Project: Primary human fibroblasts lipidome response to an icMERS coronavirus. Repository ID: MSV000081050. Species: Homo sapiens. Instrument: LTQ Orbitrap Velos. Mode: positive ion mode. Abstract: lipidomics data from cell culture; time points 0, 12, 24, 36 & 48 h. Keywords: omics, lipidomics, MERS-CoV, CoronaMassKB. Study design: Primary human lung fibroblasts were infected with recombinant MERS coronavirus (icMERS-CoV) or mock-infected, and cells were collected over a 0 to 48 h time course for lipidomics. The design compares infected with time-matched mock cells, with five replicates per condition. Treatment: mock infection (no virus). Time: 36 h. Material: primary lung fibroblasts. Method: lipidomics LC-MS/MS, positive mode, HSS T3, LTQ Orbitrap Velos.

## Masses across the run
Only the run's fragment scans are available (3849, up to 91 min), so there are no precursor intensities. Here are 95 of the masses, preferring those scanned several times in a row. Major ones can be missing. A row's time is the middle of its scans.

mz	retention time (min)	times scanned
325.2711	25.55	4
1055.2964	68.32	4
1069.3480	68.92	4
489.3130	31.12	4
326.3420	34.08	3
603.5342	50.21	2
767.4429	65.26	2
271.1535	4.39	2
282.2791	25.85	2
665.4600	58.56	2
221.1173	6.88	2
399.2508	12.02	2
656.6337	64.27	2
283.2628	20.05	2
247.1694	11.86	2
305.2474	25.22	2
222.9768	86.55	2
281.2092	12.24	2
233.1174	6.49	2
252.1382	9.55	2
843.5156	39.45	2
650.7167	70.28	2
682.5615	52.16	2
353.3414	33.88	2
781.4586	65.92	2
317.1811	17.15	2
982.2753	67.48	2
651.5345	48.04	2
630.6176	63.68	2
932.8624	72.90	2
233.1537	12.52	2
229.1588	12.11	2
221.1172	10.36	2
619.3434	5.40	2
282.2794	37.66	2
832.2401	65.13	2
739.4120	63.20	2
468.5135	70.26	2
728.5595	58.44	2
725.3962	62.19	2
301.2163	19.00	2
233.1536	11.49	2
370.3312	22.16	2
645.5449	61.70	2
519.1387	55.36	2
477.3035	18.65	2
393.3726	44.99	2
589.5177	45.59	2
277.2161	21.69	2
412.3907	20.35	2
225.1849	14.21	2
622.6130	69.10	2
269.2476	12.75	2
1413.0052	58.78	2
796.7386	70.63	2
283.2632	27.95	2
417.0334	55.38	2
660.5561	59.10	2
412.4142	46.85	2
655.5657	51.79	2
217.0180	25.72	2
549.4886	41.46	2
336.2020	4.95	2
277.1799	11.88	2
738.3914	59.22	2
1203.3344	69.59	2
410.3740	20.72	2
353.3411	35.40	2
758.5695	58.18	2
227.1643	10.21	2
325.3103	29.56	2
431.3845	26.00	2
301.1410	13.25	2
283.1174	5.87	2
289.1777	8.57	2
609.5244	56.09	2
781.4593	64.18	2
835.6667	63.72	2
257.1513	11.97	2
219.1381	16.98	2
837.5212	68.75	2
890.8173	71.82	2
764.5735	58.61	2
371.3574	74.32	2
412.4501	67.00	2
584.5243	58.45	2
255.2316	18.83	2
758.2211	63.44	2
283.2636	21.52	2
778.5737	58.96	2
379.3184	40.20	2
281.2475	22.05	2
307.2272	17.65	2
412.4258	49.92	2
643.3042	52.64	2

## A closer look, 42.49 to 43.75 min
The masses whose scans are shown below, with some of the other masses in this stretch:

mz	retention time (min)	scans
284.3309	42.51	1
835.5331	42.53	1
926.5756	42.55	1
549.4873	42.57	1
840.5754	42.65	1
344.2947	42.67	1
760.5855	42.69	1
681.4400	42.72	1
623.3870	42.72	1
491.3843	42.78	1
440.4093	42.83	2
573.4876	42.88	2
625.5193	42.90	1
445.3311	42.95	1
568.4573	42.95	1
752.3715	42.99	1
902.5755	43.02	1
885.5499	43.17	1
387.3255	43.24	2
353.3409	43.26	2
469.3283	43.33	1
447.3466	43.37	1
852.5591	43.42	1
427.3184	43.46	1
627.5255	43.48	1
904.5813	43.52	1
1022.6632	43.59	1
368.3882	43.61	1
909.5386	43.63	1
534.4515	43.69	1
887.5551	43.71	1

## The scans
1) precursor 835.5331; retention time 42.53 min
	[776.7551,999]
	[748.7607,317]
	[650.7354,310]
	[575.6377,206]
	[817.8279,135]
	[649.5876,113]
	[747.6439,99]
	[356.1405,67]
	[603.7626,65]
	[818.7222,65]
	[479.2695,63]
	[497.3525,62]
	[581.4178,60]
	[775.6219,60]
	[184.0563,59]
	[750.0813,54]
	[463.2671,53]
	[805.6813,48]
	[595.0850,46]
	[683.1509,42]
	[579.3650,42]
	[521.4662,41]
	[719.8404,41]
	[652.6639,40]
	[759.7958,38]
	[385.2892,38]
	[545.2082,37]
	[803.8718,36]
Best ion formula, uncertain: C48H76NaO10+. Some main peaks are unassigned, so the spectrum may be mixed.

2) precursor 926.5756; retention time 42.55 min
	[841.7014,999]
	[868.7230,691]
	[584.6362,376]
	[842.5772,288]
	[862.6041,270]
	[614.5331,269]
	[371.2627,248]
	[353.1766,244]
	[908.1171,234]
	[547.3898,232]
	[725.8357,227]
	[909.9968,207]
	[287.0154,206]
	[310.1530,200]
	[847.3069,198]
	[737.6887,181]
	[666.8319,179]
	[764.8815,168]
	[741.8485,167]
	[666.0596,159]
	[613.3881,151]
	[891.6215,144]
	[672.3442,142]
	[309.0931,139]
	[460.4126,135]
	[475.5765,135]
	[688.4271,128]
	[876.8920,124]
Best ion formula, uncertain: C49H85NO13P+. Another ion of the same compound would help confirm this. Some main peaks are unassigned, so the spectrum may be mixed.

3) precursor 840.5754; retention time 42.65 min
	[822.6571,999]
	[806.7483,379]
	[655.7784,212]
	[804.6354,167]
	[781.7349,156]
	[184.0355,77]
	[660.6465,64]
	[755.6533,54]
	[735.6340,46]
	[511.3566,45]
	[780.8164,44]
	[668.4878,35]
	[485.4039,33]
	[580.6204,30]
Best ion formula, uncertain: C46H83NO10P+. Some main peaks are unassigned, so the spectrum may be mixed.

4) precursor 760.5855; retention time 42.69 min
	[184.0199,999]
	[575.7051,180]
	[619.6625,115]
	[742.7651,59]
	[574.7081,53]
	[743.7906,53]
Best ion formula, uncertain: C42H83NO8P+. A better scan would help confirm this.

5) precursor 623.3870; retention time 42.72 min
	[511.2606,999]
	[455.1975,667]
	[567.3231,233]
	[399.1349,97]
Formula candidates: C38H56O5P+, score 0.09. Neutral losses: C4H8 to 567.3231.

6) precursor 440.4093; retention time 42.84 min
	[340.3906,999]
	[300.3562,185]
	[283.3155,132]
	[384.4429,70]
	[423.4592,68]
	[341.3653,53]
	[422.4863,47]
The ion is C27H54NO3+. A better scan would help confirm this.

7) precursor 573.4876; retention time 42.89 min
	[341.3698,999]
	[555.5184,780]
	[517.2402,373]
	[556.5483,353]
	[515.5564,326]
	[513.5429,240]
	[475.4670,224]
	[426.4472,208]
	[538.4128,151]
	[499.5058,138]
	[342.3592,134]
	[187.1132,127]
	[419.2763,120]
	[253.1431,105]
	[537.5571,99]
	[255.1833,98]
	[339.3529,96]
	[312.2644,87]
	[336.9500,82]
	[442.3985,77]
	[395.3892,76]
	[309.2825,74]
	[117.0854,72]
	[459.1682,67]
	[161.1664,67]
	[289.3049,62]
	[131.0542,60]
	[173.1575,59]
Best ion formula, uncertain: C37H65O4+. A better scan would help confirm this. Some main peaks are unassigned, so the spectrum may be mixed.

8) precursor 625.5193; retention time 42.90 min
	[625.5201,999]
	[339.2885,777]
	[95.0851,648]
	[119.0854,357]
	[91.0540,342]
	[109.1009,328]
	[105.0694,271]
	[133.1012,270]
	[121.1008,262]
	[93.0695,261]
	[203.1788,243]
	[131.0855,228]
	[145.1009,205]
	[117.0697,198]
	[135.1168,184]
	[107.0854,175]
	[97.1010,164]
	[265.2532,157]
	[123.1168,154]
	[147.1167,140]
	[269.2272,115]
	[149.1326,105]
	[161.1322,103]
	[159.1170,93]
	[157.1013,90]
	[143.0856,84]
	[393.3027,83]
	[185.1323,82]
Fragments: 339.2885 C21H39O3+, 119.0854 C9H11+, 109.1009 C8H13+, 105.0694 C8H9+, 95.0851 C7H11+, 91.0540 C7H7+. C41H69O4+; most likely C41H70O5 as [M+H-H2O]+. No structure assigned. Likely class: Glycerolipids.

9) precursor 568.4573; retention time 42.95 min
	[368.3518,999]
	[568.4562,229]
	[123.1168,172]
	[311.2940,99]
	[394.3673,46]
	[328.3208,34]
Assigned product ions: 394.3673 C25H48NO2+, 368.3518 C23H46NO2+, 311.2940 C20H39O2+, 123.1168 C9H15+. Best ion formula, uncertain: C33H62NO6+.

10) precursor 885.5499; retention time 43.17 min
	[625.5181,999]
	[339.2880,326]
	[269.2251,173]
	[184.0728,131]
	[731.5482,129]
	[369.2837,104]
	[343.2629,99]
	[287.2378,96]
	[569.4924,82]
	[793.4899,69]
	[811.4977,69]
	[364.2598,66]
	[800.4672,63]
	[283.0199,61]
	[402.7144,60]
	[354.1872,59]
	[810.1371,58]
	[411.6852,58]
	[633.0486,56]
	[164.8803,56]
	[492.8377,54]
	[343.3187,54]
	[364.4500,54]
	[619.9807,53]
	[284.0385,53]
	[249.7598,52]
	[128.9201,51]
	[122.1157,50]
Assigned product ions: 339.2880 C21H39O3+, 269.2251 C20H29+. Likely the lipid PI 38:5 (C47H81O13P, [M+H]+).

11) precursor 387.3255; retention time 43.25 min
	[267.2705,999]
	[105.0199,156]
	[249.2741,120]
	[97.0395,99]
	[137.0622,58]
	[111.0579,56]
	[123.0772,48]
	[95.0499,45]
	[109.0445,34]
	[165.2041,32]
Best ion formula, uncertain: C26H43O2+.

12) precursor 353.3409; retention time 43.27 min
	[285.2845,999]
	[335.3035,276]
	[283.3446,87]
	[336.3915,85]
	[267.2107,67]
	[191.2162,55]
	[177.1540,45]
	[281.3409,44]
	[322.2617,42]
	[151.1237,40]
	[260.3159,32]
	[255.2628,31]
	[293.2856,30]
The ion is C23H45O2+. A better scan would help confirm this. Some main peaks are unassigned, so the spectrum may be mixed.

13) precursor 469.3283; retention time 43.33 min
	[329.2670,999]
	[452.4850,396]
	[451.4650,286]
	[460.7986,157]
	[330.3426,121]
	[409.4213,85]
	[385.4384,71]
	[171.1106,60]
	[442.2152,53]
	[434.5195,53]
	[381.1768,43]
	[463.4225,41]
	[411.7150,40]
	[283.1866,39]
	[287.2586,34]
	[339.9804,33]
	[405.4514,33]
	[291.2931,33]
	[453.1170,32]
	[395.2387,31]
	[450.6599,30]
Best ion formula, uncertain: C28H46NaO4+. Another ion of the same compound would help confirm this.

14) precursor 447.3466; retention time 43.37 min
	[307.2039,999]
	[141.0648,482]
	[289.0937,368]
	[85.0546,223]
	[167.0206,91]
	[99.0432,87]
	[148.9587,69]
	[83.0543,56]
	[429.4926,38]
Best ion formula, uncertain: C28H47O4+. A better scan would help confirm this. Some main peaks are unassigned, so the spectrum may be mixed.

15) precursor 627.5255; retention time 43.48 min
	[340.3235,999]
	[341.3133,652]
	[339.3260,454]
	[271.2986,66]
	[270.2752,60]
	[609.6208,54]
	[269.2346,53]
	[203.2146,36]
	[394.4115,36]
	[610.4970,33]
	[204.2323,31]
Best ion formula, uncertain: C41H69O4+. What was isolated is the M+2 isotope of that ion.

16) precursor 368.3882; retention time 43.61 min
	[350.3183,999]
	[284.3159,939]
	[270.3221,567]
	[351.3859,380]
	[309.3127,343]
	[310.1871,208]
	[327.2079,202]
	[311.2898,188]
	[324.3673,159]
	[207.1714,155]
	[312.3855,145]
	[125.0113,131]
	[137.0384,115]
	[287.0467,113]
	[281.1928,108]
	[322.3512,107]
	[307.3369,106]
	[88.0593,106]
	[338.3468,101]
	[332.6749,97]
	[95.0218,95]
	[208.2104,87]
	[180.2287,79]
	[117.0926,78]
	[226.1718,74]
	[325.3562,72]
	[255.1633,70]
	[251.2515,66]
Best ion formula, uncertain: C24H50NO+. A better scan would help confirm this. Some main peaks are unassigned, so the spectrum may be mixed.

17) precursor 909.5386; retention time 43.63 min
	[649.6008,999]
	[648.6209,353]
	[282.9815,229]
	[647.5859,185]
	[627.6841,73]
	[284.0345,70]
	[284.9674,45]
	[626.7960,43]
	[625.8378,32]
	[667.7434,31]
Best ion formula, uncertain: C47H81NaO13P+. What was isolated is the M+2 isotope of that ion.

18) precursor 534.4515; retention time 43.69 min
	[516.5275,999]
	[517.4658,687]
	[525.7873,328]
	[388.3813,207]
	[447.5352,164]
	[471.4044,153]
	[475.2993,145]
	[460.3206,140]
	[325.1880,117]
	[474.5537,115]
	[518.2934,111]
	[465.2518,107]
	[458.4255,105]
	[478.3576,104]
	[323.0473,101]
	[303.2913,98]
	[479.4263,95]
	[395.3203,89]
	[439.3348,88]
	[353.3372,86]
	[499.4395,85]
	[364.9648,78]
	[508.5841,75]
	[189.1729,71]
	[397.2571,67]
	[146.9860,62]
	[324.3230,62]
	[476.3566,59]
Best ion formula, uncertain: C33H60NO4+. Some main peaks are unassigned, so the spectrum may be mixed.

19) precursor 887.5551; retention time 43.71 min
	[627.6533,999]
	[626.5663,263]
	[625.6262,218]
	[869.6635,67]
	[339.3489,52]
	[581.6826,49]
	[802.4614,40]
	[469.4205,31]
Best ion formula, uncertain: C47H82O13P+. What was isolated is the M+2 isotope of that ion.

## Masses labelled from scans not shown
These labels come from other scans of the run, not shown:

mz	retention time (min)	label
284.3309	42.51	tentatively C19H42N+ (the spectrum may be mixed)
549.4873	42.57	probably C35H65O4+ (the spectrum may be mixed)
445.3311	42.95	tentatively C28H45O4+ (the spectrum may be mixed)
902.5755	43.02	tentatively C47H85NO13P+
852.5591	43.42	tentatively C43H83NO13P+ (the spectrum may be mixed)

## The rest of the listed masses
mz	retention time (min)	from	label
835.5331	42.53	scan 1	tentatively C48H76NaO10+ (the spectrum may be mixed)
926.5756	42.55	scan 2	tentatively C49H85NO13P+ (the spectrum may be mixed)
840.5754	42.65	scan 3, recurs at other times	tentatively C46H83NO10P+ (the spectrum may be mixed) (perhaps background, or a peak's tail)
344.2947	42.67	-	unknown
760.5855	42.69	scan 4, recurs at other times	tentatively C42H83NO8P+ (perhaps background, or a peak's tail)
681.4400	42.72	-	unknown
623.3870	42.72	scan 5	unknown
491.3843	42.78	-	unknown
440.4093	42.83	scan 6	probably C27H54NO3+
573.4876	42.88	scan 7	tentatively C37H65O4+ (the spectrum may be mixed)
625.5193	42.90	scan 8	probably C41H70O5 [M+H-H2O]+
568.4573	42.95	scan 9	tentatively C33H62NO6+
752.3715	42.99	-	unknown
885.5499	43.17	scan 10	likely PI 38:5, C47H81O13P [M+H]+
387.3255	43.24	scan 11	tentatively C26H43O2+
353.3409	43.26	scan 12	probably C23H45O2+ (the spectrum may be mixed)
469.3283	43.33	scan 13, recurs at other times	tentatively C28H46NaO4+ (perhaps background, or a peak's tail)
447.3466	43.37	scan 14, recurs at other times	tentatively C28H47O4+ (the spectrum may be mixed) (perhaps background, or a peak's tail)
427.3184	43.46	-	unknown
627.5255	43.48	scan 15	perhaps an isotope peak of C41H69O4+
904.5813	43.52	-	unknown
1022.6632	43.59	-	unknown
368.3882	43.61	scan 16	tentatively C24H50NO+ (the spectrum may be mixed)
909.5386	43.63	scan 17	perhaps an isotope peak of C47H81NaO13P+
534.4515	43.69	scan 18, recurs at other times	tentatively C33H60NO4+ (the spectrum may be mixed) (perhaps background, or a peak's tail)
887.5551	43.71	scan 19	perhaps an isotope peak of C47H82O13P+